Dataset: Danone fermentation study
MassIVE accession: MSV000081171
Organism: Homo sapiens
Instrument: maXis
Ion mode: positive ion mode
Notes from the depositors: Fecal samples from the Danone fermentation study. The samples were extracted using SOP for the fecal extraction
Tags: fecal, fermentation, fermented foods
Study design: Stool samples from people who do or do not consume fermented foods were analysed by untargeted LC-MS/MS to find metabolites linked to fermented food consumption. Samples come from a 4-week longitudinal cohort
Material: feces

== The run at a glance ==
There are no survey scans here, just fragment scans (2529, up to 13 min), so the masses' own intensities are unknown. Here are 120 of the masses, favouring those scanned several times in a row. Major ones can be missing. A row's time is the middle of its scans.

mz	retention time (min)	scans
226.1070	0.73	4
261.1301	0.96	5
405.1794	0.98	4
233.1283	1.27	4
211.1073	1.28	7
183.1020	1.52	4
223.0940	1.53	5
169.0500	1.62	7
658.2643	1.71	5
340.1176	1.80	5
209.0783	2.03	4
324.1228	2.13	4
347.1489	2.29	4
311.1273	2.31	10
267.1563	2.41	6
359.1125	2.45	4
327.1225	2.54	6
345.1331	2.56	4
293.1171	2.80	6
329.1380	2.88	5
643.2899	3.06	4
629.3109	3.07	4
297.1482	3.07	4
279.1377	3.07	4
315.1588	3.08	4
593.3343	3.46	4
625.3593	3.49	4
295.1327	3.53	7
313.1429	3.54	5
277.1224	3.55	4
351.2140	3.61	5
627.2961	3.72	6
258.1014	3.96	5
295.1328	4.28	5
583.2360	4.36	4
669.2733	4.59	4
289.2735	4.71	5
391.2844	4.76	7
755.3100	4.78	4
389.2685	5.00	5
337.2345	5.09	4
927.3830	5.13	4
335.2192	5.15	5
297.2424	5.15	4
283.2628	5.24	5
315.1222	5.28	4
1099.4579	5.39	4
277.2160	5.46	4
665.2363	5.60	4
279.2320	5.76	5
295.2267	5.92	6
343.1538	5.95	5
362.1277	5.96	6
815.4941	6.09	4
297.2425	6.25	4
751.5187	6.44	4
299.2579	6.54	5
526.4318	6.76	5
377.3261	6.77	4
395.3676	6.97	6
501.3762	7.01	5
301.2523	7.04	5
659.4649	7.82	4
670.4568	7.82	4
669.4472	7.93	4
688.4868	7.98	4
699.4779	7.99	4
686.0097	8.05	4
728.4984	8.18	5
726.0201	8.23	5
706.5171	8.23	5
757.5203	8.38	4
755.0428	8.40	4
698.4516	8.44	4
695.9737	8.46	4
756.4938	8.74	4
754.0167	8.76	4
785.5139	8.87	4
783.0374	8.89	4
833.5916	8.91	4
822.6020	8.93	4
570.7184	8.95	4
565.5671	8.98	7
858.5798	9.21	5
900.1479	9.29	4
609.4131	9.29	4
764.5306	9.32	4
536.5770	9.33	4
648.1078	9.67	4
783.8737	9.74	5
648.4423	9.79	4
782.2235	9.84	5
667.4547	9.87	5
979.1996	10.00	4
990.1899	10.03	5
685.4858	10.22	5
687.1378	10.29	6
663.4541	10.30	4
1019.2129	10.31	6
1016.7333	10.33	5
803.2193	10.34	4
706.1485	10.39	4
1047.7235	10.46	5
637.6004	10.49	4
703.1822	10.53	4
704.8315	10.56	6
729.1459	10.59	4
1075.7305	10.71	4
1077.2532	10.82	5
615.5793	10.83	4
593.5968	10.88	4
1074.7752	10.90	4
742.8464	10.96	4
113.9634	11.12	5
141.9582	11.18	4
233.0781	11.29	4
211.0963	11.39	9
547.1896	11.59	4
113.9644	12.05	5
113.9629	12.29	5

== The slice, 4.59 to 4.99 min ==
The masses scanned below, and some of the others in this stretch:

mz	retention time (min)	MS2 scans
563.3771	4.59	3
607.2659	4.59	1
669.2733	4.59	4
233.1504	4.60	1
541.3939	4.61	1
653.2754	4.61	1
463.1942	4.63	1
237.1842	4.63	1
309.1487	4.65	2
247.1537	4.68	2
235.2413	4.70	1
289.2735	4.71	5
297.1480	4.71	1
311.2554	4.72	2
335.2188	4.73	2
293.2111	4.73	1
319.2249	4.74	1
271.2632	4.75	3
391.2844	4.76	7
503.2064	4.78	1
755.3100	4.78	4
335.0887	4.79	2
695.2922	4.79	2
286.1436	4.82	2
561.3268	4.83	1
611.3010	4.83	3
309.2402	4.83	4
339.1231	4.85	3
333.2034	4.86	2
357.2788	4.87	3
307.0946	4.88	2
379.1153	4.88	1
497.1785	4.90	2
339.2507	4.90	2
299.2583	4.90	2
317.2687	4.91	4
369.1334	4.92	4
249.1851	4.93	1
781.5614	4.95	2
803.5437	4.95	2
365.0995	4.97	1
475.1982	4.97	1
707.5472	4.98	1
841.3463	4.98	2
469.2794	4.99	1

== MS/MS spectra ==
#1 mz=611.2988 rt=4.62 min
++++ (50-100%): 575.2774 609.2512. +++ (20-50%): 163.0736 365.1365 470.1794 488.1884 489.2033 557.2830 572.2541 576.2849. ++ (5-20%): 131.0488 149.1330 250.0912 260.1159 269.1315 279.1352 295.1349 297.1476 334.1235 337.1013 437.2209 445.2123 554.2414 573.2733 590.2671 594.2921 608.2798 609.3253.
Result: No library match. No confident formula. Mass differences fit 2 H2O to 575.2774. Small ions: 149.1330 C11H17+.

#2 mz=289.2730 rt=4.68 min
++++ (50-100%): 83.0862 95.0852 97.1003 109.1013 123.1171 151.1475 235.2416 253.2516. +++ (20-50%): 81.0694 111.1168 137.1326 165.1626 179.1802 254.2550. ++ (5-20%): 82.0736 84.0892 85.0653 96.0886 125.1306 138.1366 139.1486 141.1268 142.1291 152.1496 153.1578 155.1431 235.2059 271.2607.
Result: C17H37O3+; most likely C17H36O3 as [M+H]+. No structure assigned. Likely class: Fatty Acyls.
Peak formulas, by exact mass: m/z 81.0694 C6H9+; m/z 83.0862 C6H11+; m/z 85.0653 C5H9O+; m/z 95.0852 C7H11+; m/z 97.1003 C7H13+; m/z 109.1013 C8H13+; m/z 111.1168 C8H15+; m/z 123.1171 C9H15+; m/z 137.1326 C10H17+; m/z 139.1486 C10H19+; m/z 141.1268 C9H17O+; m/z 151.1475 C11H19+; m/z 155.1431 C10H19O+; m/z 235.2416 C17H31+ (3 H2O lost); m/z 253.2516 C17H33O+ (2 H2O lost)

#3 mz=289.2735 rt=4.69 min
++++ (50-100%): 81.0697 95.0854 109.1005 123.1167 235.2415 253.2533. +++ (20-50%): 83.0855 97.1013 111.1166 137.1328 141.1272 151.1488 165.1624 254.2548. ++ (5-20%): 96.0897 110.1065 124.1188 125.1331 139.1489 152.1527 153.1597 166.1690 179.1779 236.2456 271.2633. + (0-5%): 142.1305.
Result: C17H37O3+; most likely C17H36O3 as [M+H]+. No structure assigned. Likely class: Fatty Acyls.
Peak formulas, by exact mass: m/z 81.0697 C6H9+; m/z 83.0855 C6H11+; m/z 95.0854 C7H11+; m/z 97.1013 C7H13+; m/z 109.1005 C8H13+; m/z 111.1166 C8H15+; m/z 123.1167 C9H15+; m/z 125.1331 C9H17+; m/z 137.1328 C10H17+; m/z 139.1489 C10H19+; m/z 141.1272 C9H17O+; m/z 151.1488 C11H19+; m/z 235.2415 C17H31+ (3 H2O lost); m/z 253.2533 C17H33O+ (2 H2O lost); m/z 271.2633 C17H35O2+ (H2O lost)

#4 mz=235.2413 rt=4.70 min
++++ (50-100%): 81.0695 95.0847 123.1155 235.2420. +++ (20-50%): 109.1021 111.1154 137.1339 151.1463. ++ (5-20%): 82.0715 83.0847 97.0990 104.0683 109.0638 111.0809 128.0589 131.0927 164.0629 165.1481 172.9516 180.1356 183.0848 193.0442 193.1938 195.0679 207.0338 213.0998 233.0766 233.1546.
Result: Tentative composition C17H31+.

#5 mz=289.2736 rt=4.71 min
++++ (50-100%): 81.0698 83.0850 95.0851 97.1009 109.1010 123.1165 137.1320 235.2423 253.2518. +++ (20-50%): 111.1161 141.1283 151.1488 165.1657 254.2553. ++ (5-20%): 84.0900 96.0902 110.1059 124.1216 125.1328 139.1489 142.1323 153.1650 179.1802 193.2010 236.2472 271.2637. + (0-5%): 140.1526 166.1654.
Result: C17H37O3+; most likely C17H36O3 as [M+H]+. No structure assigned. Likely class: Fatty Acyls.
Peak formulas, by exact mass: m/z 81.0698 C6H9+; m/z 83.0850 C6H11+; m/z 95.0851 C7H11+; m/z 97.1009 C7H13+; m/z 109.1010 C8H13+; m/z 111.1161 C8H15+; m/z 123.1165 C9H15+; m/z 125.1328 C9H17+; m/z 137.1320 C10H17+; m/z 139.1489 C10H19+; m/z 151.1488 C11H19+; m/z 235.2423 C17H31+ (3 H2O lost); m/z 253.2518 C17H33O+ (2 H2O lost); m/z 271.2637 C17H35O2+ (H2O lost)

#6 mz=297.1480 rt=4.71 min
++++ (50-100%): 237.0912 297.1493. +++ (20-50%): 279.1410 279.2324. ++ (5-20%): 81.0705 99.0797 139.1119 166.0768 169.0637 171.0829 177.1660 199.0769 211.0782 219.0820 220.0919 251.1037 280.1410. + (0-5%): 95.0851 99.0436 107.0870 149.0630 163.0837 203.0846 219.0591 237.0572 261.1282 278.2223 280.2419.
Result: The ion is C19H21O3+.

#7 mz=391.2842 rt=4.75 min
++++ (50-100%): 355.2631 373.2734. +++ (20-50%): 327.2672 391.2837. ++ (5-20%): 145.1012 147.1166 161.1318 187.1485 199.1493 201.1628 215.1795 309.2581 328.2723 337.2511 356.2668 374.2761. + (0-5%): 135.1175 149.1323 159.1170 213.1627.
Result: C24H38O4, [M+H]+: 12-Ketolithocholic acid or an isomer (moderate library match). C1(=O)CC2C(CCC3CC(O)CCC32C)C2CCC(C(C)CCC(=O)O)C12C. (Lipids and lipid-like molecules / Steroids and steroid derivatives).
Peak formulas, by exact mass: m/z 135.1175 C10H15+; m/z 145.1012 C11H13+; m/z 147.1166 C11H15+; m/z 149.1323 C11H17+; m/z 159.1170 C12H15+; m/z 161.1318 C12H17+; m/z 187.1485 C14H19+; m/z 201.1628 C15H21+; m/z 213.1627 C16H21+; m/z 215.1795 C16H23+; m/z 309.2581 C23H33+; m/z 327.2672 C23H35O+ (CH2O2 + H2O lost); m/z 337.2511 C24H33O+ (3 H2O lost); m/z 355.2631 C24H35O2+ (2 H2O lost); m/z 373.2734 C24H37O3+ (H2O lost); m/z 391.2837 C24H39O4+ precursor

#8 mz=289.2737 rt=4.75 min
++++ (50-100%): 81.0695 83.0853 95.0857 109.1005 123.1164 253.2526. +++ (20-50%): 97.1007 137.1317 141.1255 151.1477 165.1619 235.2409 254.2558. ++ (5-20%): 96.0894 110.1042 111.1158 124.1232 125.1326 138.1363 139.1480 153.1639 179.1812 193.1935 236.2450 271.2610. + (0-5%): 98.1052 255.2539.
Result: C17H37O3+; most likely C17H36O3 as [M+H]+. No structure assigned. Likely class: Fatty Acyls.
Peak formulas, by exact mass: m/z 81.0695 C6H9+; m/z 83.0853 C6H11+; m/z 95.0857 C7H11+; m/z 97.1007 C7H13+; m/z 109.1005 C8H13+; m/z 111.1158 C8H15+; m/z 123.1164 C9H15+; m/z 125.1326 C9H17+; m/z 137.1317 C10H17+; m/z 139.1480 C10H19+; m/z 151.1477 C11H19+; m/z 153.1639 C11H21+; m/z 235.2409 C17H31+ (3 H2O lost); m/z 253.2526 C17H33O+ (2 H2O lost)

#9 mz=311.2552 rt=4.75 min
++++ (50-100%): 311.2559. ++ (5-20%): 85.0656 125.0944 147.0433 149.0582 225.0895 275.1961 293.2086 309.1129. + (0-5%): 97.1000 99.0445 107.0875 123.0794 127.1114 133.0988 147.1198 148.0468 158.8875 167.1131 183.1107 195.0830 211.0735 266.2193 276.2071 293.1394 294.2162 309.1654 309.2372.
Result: Appears at about the same time as scan 2, and the two masses fit one molecule, C17H36O3, as [M+H]+ there and [M+Na]+ here. That would make the ion C17H36NaO3+.

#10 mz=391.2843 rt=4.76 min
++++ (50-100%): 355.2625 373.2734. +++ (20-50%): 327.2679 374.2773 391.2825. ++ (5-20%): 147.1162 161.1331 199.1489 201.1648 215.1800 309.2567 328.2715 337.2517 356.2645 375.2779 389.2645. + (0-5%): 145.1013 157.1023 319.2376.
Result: The ion is C24H39O4+. Likely class: Steroids and steroid derivatives.
Peak formulas, by exact mass: m/z 145.1013 C11H13+; m/z 147.1162 C11H15+; m/z 161.1331 C12H17+; m/z 199.1489 C15H19+; m/z 215.1800 C16H23+; m/z 309.2567 C23H33+; m/z 327.2679 C23H35O+ (CH2O2 + H2O lost); m/z 337.2517 C24H33O+ (3 H2O lost); m/z 355.2625 C24H35O2+ (2 H2O lost); m/z 373.2734 C24H37O3+ (H2O lost); m/z 391.2825 C24H39O4+ precursor

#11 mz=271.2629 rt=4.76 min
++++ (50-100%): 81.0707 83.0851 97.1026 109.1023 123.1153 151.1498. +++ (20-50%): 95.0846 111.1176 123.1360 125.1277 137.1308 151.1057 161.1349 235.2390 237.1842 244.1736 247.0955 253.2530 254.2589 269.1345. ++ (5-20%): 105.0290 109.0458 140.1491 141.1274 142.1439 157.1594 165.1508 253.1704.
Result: Comes out with scan 2, and the two masses fit one molecule, C17H36O3, as [M+H]+ there and [M+H-H2O]+ here. That would make the ion C17H35O2+.

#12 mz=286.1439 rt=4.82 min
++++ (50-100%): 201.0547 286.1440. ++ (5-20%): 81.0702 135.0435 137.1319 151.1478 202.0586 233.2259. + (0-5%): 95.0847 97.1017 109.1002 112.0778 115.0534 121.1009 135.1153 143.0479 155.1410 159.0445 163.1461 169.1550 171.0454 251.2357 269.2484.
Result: The ion is C17H20NO3+. Likely class: Benzodioxoles.
Peak formulas, by exact mass: m/z 81.0702 C6H9+; m/z 95.0847 C7H11+; m/z 97.1017 C7H13+; m/z 109.1002 C8H13+; m/z 115.0534 C9H7+; m/z 121.1009 C9H13+; m/z 135.0435 C8H7O2+; m/z 159.0445 C10H7O2+; m/z 201.0547 C12H9O3+ (C5H11N lost); m/z 286.1440 C17H20NO3+ precursor

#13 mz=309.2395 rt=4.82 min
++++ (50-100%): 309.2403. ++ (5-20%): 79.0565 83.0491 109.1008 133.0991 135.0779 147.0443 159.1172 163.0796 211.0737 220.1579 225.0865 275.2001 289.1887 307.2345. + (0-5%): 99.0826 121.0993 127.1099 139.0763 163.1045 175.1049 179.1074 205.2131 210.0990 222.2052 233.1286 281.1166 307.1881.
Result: Tentative composition C17H34NaO3+. Another ion of the same compound would help confirm this.

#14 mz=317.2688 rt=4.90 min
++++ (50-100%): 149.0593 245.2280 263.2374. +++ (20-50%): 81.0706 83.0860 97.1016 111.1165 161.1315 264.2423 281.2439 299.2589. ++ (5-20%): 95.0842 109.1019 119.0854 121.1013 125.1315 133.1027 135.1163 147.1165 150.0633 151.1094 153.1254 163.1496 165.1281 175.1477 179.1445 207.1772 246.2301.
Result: C18H37O4+; most likely C18H36O4 as [M+H]+. No structure assigned. Likely class: Fatty Acyls.
Peak formulas, by exact mass: m/z 81.0706 C6H9+; m/z 83.0860 C6H11+; m/z 97.1016 C7H13+; m/z 109.1019 C8H13+; m/z 111.1165 C8H15+; m/z 119.0854 C9H11+; m/z 121.1013 C9H13+; m/z 125.1315 C9H17+; m/z 135.1163 C10H15+; m/z 147.1165 C11H15+; m/z 161.1315 C12H17+; m/z 165.1281 C11H17O+; m/z 263.2374 C18H31O+ (3 H2O lost); m/z 299.2589 C18H35O3+ (H2O lost)

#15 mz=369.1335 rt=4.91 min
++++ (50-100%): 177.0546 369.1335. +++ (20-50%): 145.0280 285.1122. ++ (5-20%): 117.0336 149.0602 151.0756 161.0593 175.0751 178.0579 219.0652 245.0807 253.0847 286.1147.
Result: curcumin, C21H20O6, [M+H]+, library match (level 2). SMILES COc1cc(C=CC(=O)CC(=O)C=Cc2ccc(O)c(OC)c2)ccc1O Ambiguous: COc1ccc(C=CC(=O)CC(=O)C=Cc2cccc(O)c2OC)cc1O fits too. Belongs to Diarylheptanoids.
Peak formulas, by exact mass: m/z 145.0280 C9H5O2+; m/z 151.0756 C9H11O2+; m/z 161.0593 C10H9O2+; m/z 175.0751 C11H11O2+; m/z 177.0546 C10H9O3+; m/z 219.0652 C12H11O4+; m/z 245.0807 C14H13O4+; m/z 253.0847 C16H13O3+; m/z 285.1122 C17H17O4+ (C4H4O2 lost); m/z 369.1335 C21H21O6+ precursor

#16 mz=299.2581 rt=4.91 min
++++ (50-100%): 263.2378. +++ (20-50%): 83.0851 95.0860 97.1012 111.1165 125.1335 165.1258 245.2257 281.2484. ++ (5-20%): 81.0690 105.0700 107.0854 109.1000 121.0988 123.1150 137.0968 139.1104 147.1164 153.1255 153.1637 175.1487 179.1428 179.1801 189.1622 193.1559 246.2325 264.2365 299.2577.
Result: Appears at about the same time as scan 14, and together they fit one molecule, C18H36O4, as [M+H]+ there and [M+H-H2O]+ here. The ion is then C18H35O3+.
Peak formulas, by exact mass: m/z 81.0690 C6H9+; m/z 83.0851 C6H11+; m/z 95.0860 C7H11+; m/z 97.1012 C7H13+; m/z 105.0700 C8H9+; m/z 107.0854 C8H11+; m/z 111.1165 C8H15+; m/z 137.0968 C9H13O+; m/z 147.1164 C11H15+; m/z 153.1637 C11H21+; m/z 179.1801 C13H23+; m/z 245.2257 C18H29+ (3 H2O lost); m/z 263.2378 C18H31O+ (2 H2O lost); m/z 281.2484 C18H33O2+ (H2O lost); m/z 299.2577 C18H35O3+ precursor

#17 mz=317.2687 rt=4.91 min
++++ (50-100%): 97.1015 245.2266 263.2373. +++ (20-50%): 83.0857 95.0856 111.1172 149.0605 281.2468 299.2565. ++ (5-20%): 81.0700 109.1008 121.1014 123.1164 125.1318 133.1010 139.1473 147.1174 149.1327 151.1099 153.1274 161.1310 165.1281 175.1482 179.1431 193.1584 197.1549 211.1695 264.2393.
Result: The ion is C18H37O4+. Likely class: Fatty Acyls.
Peak formulas, by exact mass: m/z 81.0700 C6H9+; m/z 83.0857 C6H11+; m/z 95.0856 C7H11+; m/z 97.1015 C7H13+; m/z 109.1008 C8H13+; m/z 111.1172 C8H15+; m/z 121.1014 C9H13+; m/z 123.1164 C9H15+; m/z 125.1318 C9H17+; m/z 133.1010 C10H13+; m/z 139.1473 C10H19+; m/z 147.1174 C11H15+; m/z 149.1327 C11H17+; m/z 153.1274 C10H17O+; m/z 165.1281 C11H17O+; m/z 245.2266 C18H29+; m/z 263.2373 C18H31O+ (3 H2O lost); m/z 281.2468 C18H33O2+ (2 H2O lost); m/z 299.2565 C18H35O3+ (H2O lost)

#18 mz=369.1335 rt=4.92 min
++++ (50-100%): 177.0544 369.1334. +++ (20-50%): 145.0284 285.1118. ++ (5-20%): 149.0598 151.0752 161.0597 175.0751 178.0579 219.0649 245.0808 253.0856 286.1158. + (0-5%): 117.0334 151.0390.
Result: [M+H]+, C21H20O6, c1(O)ccc(C=CC(=O)CC(=O)C=Cc2ccc(O)c(OC)c2)cc1OC, curcumin [level 2] The spectrum does not separate it from COc1ccc(C=CC(=O)CC(=O)C=Cc2cccc(O)c2OC)cc1O. (Phenylpropanoids and polyketides / Diarylheptanoids).
Peak formulas, by exact mass: m/z 145.0284 C9H5O2+; m/z 151.0390 C8H7O3+; m/z 151.0752 C9H11O2+; m/z 161.0597 C10H9O2+; m/z 175.0751 C11H11O2+; m/z 177.0544 C10H9O3+; m/z 219.0649 C12H11O4+; m/z 245.0808 C14H13O4+; m/z 253.0856 C16H13O3+; m/z 285.1118 C17H17O4+ (C4H4O2 lost); m/z 369.1334 C21H21O6+ precursor

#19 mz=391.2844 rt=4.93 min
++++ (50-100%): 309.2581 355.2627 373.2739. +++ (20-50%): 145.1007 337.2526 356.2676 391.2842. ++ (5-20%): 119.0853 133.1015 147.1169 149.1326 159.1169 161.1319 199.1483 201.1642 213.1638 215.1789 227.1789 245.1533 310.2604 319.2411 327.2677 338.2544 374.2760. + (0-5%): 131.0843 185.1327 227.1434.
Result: Neutral formula C24H38O4 ([M+H]+); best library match 12-Ketolithocholic acid, SMILES CC(CCC(=O)O)C1CCC2C3CCC4CC(O)CCC4(C)C3CC(=O)C12C. Class: Lipids and lipid-like molecules / Steroids and steroid derivatives.
Peak formulas, by exact mass: m/z 119.0853 C9H11+; m/z 133.1015 C10H13+; m/z 145.1007 C11H13+; m/z 147.1169 C11H15+; m/z 149.1326 C11H17+; m/z 159.1169 C12H15+; m/z 161.1319 C12H17+; m/z 185.1327 C14H17+; m/z 199.1483 C15H19+; m/z 201.1642 C15H21+; m/z 213.1638 C16H21+; m/z 215.1789 C16H23+; m/z 227.1789 C17H23+; m/z 245.1533 C16H21O2+; m/z 309.2581 C23H33+; m/z 319.2411 C24H31+; m/z 327.2677 C23H35O+ (CH2O2 + H2O lost); m/z 337.2526 C24H33O+ (3 H2O lost); m/z 355.2627 C24H35O2+ (2 H2O lost); m/z 373.2739 C24H37O3+ (H2O lost); m/z 391.2842 C24H39O4+ precursor

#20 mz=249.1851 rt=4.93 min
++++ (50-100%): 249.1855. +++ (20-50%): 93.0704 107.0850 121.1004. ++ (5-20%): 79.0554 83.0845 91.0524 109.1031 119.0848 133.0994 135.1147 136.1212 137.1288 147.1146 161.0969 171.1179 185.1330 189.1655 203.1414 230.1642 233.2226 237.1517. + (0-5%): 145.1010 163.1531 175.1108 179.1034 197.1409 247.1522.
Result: The ion is C16H25O2+.

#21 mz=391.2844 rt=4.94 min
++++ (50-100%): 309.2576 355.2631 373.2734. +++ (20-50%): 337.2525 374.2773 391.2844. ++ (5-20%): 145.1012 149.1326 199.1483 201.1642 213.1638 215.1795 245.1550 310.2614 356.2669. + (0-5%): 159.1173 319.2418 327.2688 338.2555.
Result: [M+H]+, C24H38O4, CC(CCC(=O)O)C1CCC2C3CCC4CC(O)CCC4(C)C3CC(=O)C12C, 12-Ketolithocholic acid [level 2]. (Lipids and lipid-like molecules / Steroids and steroid derivatives).
Peak formulas, by exact mass: m/z 145.1012 C11H13+; m/z 149.1326 C11H17+; m/z 199.1483 C15H19+; m/z 201.1642 C15H21+; m/z 213.1638 C16H21+; m/z 215.1795 C16H23+; m/z 309.2576 C23H33+; m/z 319.2418 C24H31+; m/z 327.2688 C23H35O+ (CH2O2 + H2O lost); m/z 337.2525 C24H33O+ (3 H2O lost); m/z 355.2631 C24H35O2+ (2 H2O lost); m/z 373.2734 C24H37O3+ (H2O lost); m/z 391.2844 C24H39O4+ precursor

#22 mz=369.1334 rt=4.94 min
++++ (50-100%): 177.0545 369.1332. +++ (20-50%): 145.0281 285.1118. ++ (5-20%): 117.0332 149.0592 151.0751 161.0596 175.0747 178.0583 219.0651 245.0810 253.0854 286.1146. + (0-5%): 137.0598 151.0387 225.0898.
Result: Putatively curcumin (C21H20O6, [M+H]+): COc1cc(C=CC(=O)CC(=O)C=Cc2ccc(O)c(OC)c2)ccc1O Could also be COc1cc(C=CC(=O)C=C(O)C=Cc2ccc(O)c(OC)c2)ccc1O. Compound class: Diarylheptanoids.
Peak formulas, by exact mass: m/z 117.0332 C8H5O+; m/z 137.0598 C8H9O2+; m/z 145.0281 C9H5O2+; m/z 149.0592 C9H9O2+; m/z 151.0387 C8H7O3+; m/z 151.0751 C9H11O2+; m/z 161.0596 C10H9O2+; m/z 175.0747 C11H11O2+; m/z 177.0545 C10H9O3+; m/z 219.0651 C12H11O4+; m/z 225.0898 C15H13O2+; m/z 245.0810 C14H13O4+; m/z 253.0854 C16H13O3+; m/z 285.1118 C17H17O4+ (C4H4O2 lost); m/z 369.1332 C21H21O6+ precursor

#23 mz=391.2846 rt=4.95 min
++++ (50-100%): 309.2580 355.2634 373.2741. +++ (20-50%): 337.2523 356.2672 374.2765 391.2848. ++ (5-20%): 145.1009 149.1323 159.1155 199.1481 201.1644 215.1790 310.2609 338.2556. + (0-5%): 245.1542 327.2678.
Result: Level 2: 12-Ketolithocholic acid | C24H38O4 | [M+H]+ | CC(CCC(=O)O)C1CCC2C3CCC4CC(O)CCC4(C)C3CC(=O)C12C No standard was run, so an isomer is possible. Compound class: Lipids and lipid-like molecules > Steroids and steroid derivatives.
Peak formulas, by exact mass: m/z 145.1009 C11H13+; m/z 149.1323 C11H17+; m/z 199.1481 C15H19+; m/z 201.1644 C15H21+; m/z 215.1790 C16H23+; m/z 245.1542 C16H21O2+; m/z 309.2580 C23H33+; m/z 327.2678 C23H35O+ (CH2O2 + H2O lost); m/z 337.2523 C24H33O+ (3 H2O lost); m/z 355.2634 C24H35O2+ (2 H2O lost); m/z 373.2741 C24H37O3+ (H2O lost); m/z 391.2848 C24H39O4+ precursor

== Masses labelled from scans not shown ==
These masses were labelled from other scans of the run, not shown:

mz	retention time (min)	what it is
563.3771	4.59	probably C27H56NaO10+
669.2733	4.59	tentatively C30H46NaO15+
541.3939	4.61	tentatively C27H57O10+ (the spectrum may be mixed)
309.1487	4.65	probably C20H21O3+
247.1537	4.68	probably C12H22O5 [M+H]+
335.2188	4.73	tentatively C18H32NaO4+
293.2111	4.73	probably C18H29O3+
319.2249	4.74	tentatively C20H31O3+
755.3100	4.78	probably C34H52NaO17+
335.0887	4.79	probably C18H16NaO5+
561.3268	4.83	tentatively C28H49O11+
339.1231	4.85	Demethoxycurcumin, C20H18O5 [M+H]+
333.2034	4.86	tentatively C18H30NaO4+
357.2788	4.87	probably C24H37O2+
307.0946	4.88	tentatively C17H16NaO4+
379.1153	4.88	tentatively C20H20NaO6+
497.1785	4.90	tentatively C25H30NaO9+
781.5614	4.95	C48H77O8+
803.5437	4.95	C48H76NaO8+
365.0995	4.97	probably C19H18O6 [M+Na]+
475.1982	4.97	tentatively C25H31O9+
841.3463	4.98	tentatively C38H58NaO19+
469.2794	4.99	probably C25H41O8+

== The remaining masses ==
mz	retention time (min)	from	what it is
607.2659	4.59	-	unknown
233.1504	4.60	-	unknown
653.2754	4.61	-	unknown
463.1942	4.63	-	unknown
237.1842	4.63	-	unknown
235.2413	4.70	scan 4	tentatively C17H31+
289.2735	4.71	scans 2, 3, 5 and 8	probably C17H36O3 [M+H]+
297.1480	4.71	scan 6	probably C19H21O3+
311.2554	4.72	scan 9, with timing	probably [M+Na]+ of the molecule that gives 289.2735 (C17H36O3)
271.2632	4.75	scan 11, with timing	probably [M+H-H2O]+ of the molecule that gives 289.2735 (C17H36O3)
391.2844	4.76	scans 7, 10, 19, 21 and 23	putatively 12-Ketolithocholic acid, C24H38O4 [M+H]+
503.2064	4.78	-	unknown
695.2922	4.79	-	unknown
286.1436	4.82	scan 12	C17H20NO3+
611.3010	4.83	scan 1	unknown
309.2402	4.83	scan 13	tentatively C17H34NaO3+
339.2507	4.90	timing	probably [M+Na]+ of the molecule that gives 317.2687 (C18H36O4)
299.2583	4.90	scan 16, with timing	probably [M+H-H2O]+ of the molecule that gives 317.2687 (C18H36O4)
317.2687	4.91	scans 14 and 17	probably C18H36O4 [M+H]+
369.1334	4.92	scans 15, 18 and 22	putatively curcumin or an isomer, C21H20O6 [M+H]+
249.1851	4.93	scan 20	probably C16H25O2+
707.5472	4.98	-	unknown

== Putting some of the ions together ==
- At 4.71 min, 3 masses probably come from one molecule, C17H36O3: 289.2735 [M+H]+, 311.2554 [M+Na]+ and 271.2632 [M+H-H2O]+.
- At 4.91 min, 3 masses probably come from one molecule, C18H36O4: 317.2687 [M+H]+, 339.2507 [M+Na]+ and 299.2583 [M+H-H2O]+.